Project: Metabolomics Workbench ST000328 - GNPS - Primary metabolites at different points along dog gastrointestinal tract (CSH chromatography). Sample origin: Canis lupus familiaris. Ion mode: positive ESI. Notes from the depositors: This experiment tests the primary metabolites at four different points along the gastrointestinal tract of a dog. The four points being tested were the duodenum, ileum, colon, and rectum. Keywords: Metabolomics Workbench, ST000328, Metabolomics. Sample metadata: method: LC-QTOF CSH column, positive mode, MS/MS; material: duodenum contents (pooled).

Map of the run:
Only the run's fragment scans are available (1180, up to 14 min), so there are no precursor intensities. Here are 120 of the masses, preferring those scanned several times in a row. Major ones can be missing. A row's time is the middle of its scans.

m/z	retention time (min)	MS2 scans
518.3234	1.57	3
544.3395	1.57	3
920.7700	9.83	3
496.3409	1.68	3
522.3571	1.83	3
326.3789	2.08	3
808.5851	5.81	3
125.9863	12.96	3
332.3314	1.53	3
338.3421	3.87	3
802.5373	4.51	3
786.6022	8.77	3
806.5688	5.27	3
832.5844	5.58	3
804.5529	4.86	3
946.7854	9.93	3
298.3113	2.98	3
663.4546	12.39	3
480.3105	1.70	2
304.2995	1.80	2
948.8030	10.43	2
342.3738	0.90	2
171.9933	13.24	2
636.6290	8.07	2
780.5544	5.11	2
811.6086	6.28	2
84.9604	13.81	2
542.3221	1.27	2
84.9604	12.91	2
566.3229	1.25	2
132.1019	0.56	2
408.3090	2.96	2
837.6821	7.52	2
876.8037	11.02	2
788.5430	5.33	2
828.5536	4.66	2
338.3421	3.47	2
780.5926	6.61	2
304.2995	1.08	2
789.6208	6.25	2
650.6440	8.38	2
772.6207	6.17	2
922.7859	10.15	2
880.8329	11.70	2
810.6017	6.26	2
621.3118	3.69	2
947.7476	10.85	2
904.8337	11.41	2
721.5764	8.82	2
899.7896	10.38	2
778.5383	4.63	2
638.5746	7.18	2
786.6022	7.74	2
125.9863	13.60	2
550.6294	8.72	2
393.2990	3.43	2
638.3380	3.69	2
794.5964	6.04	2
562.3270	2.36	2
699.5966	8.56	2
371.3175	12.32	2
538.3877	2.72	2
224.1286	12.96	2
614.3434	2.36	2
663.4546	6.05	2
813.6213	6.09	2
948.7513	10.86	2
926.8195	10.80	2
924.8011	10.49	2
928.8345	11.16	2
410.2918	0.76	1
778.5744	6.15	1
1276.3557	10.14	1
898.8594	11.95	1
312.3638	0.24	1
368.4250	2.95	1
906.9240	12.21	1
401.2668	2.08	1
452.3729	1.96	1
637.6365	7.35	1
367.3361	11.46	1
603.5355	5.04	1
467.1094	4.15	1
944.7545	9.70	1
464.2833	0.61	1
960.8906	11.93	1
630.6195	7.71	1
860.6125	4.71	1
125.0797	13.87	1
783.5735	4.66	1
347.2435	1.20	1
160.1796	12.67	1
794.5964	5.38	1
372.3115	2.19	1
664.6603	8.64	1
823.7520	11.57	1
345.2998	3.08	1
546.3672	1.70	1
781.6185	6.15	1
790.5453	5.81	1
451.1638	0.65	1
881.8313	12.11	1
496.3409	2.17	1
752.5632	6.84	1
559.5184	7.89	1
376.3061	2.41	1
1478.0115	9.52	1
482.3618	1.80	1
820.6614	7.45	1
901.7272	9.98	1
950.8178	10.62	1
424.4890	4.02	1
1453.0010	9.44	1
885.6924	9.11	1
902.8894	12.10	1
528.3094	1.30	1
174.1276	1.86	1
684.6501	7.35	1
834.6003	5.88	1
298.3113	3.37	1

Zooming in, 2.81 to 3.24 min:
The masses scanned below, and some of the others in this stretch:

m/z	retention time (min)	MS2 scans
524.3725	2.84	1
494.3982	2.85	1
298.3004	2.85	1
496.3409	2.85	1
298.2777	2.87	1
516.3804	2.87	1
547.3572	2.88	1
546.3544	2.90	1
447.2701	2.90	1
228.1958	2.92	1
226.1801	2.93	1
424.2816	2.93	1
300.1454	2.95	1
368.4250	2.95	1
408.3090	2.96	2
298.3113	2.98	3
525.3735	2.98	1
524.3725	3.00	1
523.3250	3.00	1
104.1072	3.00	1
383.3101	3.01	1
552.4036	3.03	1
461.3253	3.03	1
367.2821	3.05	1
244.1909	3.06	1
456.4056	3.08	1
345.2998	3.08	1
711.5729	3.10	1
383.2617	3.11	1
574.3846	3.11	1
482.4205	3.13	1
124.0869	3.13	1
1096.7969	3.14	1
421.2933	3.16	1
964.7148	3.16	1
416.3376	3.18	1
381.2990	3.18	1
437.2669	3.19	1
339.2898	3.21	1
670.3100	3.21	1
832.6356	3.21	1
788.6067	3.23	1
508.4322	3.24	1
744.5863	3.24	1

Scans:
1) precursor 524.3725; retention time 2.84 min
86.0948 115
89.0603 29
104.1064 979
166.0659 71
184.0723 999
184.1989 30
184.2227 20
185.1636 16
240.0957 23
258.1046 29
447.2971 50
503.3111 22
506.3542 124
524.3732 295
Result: lysophosphatidylcholine; LPC 18:0; C26H54NO7P; [M+H]+.
Peak assignments:
  m/z 104.1064 C5H14NO+
  m/z 166.0659 C12H8N+
  m/z 184.0723 C5H15NO4P+
  m/z 524.3732 precursor

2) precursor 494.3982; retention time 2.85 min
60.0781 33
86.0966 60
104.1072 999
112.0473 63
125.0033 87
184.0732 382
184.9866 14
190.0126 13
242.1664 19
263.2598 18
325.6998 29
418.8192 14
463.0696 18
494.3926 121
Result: The ion is C26H57NO5P+.
Peak assignments:
  m/z 86.0966 C5H12N+
  m/z 104.1072 C5H14NO+
  m/z 184.0732 C5H15NO4P+
  m/z 494.3926 precursor

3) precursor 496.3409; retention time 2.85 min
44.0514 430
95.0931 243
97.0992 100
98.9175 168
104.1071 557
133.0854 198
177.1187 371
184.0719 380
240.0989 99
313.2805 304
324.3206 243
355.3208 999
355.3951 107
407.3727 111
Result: Ion formula probably C24H51NO7P+.

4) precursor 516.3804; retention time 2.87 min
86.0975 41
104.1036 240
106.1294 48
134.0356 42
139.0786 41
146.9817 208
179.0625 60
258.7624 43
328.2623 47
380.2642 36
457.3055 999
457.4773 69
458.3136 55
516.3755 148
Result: Ion C26H56NNaO5P+, likely [M+Na]+ of C26H56NO5P; structure open. This ion alone may not settle the call.
Peak assignments:
  m/z 146.9817 C2H5NaO4P+
  m/z 457.3055 C23H47NaO5P+ (C3H9N lost)
  m/z 516.3755 precursor

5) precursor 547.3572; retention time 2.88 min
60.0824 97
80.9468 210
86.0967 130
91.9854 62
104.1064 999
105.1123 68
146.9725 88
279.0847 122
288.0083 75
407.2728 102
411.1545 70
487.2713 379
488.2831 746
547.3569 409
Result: Losses from the precursor: C3H9N to 488.2831. Fragments with one fitting formula: 104.1064 C5H14NO+, 86.0967 C5H12N+.

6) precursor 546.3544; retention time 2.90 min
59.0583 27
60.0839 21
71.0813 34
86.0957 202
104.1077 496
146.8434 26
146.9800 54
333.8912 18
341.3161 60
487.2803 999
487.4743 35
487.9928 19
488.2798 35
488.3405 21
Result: Probably LPC 18:0, C26H54NO7P, as [M+Na]+.
Peak assignments:
  m/z 86.0957 C5H12N+
  m/z 104.1077 C5H14NO+
  m/z 487.2803 C23H45NaO7P+ (C3H9N lost)

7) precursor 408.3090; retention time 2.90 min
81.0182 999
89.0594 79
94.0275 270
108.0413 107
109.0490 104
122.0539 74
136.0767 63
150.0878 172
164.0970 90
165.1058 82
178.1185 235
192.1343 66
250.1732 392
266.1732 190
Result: Fragments with one fitting formula: 136.0767 C8H10NO+, 109.0490 C3H9O4+, 89.0594 C4H9O2+.

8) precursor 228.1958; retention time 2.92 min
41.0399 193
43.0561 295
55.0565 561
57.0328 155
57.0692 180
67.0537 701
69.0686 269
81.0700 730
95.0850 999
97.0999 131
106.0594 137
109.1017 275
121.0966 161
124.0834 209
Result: Ion formula probably C13H26NO2+. This scan alone may not settle the call.
Peak assignments:
  m/z 57.0328 C3H5O+ (C10H21NO lost)
  m/z 57.0692 C4H9+ (C9H17NO2 lost)
  m/z 67.0537 C5H7+ (C8H19NO2 lost)
  m/z 81.0700 C6H9+ (C7H17NO2 lost)
  m/z 95.0850 C7H11+ (C6H15NO2 lost)
  m/z 109.1017 C8H13+ (C5H13NO2 lost)

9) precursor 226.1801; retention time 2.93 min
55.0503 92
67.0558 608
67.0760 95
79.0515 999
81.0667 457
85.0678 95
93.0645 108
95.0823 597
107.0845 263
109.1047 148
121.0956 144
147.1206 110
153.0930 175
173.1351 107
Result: The ion is C13H24NO2+. Much of the strong signal is not assigned to this ion.

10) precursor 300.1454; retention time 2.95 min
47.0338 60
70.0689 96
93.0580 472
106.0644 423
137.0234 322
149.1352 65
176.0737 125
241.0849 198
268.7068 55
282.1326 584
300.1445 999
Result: Ranked ion formulas (unconfirmed): C14H22NO6+ 0.89. If right, neutral C14H21NO6, [M+H]+. Assuming C14H22NO6+: peaks explained: 282.1326 C14H20NO5+, 137.0234 C7H5O3+, 106.0644 C7H8N+.

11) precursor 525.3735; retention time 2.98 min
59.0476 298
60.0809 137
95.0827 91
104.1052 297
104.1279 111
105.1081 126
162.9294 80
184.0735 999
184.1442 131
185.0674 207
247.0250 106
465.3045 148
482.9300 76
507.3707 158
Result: Ion formula probably C26H55NO7P+. The selected precursor is its M+1 isotope peak.

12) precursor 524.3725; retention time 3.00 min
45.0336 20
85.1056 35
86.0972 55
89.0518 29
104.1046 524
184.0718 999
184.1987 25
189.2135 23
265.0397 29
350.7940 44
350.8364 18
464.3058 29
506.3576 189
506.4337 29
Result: The ion is C26H55NO7P+. This scan alone may not settle the call.

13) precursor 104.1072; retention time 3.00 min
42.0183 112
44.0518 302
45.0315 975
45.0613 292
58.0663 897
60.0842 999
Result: The ion is C5H14NO+. This scan alone may not settle the call. Much of the strong signal is not assigned to this ion.

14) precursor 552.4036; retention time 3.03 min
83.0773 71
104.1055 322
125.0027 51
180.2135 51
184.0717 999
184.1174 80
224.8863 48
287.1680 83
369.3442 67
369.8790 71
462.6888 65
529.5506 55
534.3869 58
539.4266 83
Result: The ion is C28H59NO7P+.

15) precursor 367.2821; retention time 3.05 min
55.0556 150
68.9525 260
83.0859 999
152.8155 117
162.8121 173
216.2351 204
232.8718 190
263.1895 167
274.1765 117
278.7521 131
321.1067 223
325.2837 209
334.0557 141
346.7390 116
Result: Ion formula probably C20H40NaO4+. This ion alone may not settle the call. Much of the strong signal is not assigned to this ion.

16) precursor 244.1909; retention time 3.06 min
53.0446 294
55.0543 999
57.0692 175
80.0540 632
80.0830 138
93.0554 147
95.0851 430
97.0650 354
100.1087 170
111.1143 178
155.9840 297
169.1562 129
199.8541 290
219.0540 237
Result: Ion formula probably C13H26NO3+. Much of the strong signal is not assigned to this ion.

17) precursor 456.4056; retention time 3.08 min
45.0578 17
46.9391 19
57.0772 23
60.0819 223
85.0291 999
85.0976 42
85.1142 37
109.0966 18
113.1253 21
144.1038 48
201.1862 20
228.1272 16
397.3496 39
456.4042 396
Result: Ion formula probably C27H54NO4+. This scan alone may not settle the call.
Peak assignments:
  m/z 85.0291 C4H5O2+
  m/z 456.4042 precursor

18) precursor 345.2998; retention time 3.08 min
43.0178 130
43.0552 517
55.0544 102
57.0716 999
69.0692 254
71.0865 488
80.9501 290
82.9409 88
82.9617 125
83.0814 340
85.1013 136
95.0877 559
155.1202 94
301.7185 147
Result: Ion formula probably C20H41O4+. Much of the strong signal is not assigned to this ion.

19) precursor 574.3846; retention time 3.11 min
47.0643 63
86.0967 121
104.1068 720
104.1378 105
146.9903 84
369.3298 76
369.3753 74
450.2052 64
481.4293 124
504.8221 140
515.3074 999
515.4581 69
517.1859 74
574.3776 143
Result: The ion is C28H58NNaO7P+.

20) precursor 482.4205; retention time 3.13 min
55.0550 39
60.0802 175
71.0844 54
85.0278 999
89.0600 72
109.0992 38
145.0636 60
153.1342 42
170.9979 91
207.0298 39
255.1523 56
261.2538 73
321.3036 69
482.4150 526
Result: Ranked ion formulas (unconfirmed): C29H56NO4+ 0.62. Assuming C29H56NO4+: assigned ions: 85.0278 C4H5O2+, 60.0802 C3H10N+.

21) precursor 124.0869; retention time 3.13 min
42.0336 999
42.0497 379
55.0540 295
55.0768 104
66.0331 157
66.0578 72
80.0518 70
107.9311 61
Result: Ion C6H10N3+, likely [M+H]+ of C6H9N3; structure open.
Peak assignments:
  m/z 42.0336 C2H4N+ (C4H6N2 lost)
  m/z 55.0540 C4H7+ (C2H3N3 lost)
  m/z 66.0331 C4H4N+ (C2H6N2 lost)

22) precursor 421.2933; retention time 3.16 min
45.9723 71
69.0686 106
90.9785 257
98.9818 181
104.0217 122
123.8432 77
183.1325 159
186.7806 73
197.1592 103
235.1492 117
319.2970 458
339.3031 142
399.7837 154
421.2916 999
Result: The ion is C23H42NaO5+. This ion alone may not settle the call.

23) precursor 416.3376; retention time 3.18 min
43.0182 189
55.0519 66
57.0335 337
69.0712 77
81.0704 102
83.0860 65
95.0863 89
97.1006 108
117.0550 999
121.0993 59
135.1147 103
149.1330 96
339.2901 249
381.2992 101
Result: Ion formula probably C23H46NO5+.
Peak assignments:
  m/z 43.0182 C2H3O+
  m/z 57.0335 C3H5O+
  m/z 81.0704 C6H9+
  m/z 83.0860 C6H11+
  m/z 95.0863 C7H11+
  m/z 97.1006 C7H13+
  m/z 117.0550 C5H9O3+
  m/z 149.1330 C11H17+
  m/z 339.2901 C21H39O3+ (C2H7NO2 lost)
  m/z 381.2992 C23H41O4+ (H2O + NH3 lost)

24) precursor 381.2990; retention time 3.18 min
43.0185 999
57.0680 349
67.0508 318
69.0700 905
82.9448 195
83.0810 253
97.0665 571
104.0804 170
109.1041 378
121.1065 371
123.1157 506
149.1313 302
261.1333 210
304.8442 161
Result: Ion formula probably C23H41O4+. Much of the strong signal is not assigned to this ion.

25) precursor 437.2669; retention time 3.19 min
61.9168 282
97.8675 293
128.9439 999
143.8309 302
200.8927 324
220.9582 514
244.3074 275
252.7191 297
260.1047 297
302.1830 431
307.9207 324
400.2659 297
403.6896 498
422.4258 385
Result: Ion formula probably C23H42KO5+. This ion alone may not settle the call. Much of the strong signal is not assigned to this ion.

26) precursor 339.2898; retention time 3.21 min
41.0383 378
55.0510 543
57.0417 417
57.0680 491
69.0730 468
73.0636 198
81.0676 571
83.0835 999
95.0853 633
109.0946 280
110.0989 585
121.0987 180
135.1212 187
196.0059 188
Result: The ion is C21H39O3+. Possibly formed in the source. Much of the strong signal is not assigned to this ion.

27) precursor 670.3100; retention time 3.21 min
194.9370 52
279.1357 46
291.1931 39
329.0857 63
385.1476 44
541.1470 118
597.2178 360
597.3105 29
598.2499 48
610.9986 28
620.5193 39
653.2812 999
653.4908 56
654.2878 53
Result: Losses from the precursor: NH3 to 653.2812. Ranked ion formulas (unconfirmed): C36H43F3N3O6+ 0.11.

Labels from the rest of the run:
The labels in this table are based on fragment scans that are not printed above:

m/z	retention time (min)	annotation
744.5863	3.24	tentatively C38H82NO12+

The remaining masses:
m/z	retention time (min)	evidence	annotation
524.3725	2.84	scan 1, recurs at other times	LPC 18:0, C26H54NO7P [M+H]+ (perhaps background, or a peak's tail)
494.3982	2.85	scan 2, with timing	probably [M+H]+ of the molecule that gives 516.3804 (C26H56NO5P)
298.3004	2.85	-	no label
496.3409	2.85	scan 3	tentatively C24H51NO7P+
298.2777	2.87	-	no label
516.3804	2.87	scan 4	probably C26H56NO5P [M+Na]+
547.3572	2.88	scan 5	no label
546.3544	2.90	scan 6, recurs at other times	likely LPC 18:0, C26H54NO7P [M+Na]+ (perhaps background, or a peak's tail)
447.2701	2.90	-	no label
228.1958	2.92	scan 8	tentatively C13H26NO2+
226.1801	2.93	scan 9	probably C13H24NO2+ (the spectrum may be mixed)
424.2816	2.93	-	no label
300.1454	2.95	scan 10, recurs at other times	no label (perhaps background, or a peak's tail)
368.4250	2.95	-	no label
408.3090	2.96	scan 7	no label
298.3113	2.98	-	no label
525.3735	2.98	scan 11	perhaps an isotope peak of C26H55NO7P+
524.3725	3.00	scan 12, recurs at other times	probably C26H55NO7P+ (perhaps background, or a peak's tail)
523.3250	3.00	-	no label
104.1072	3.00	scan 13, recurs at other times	probably C5H14NO+ (the spectrum may be mixed) (perhaps background, or a peak's tail)
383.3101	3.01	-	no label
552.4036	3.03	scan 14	probably C28H59NO7P+
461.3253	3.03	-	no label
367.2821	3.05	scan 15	tentatively C20H40NaO4+ (the spectrum may be mixed)
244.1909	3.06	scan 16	tentatively C13H26NO3+ (the spectrum may be mixed)
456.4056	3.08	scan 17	tentatively C27H54NO4+
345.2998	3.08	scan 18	tentatively C20H41O4+ (the spectrum may be mixed)
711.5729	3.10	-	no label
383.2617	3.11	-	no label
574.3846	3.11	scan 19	probably C28H58NNaO7P+
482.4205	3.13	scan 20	no label
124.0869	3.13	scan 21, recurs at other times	probably C6H9N3 [M+H]+ (perhaps background, or a peak's tail)
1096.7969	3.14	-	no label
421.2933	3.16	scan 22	probably C23H42NaO5+
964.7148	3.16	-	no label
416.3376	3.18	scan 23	tentatively C23H46NO5+
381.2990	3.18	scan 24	tentatively C23H41O4+ (the spectrum may be mixed)
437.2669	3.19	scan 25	tentatively C23H42KO5+ (the spectrum may be mixed)
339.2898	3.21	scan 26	probably C21H39O3+ (the spectrum may be mixed)
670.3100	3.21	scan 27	no label
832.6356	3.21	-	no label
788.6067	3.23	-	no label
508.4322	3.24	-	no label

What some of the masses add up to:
- At 2.87 min, 2 masses probably come from one molecule, C26H56NO5P: 516.3804 [M+Na]+ and 494.3982 [M+H]+.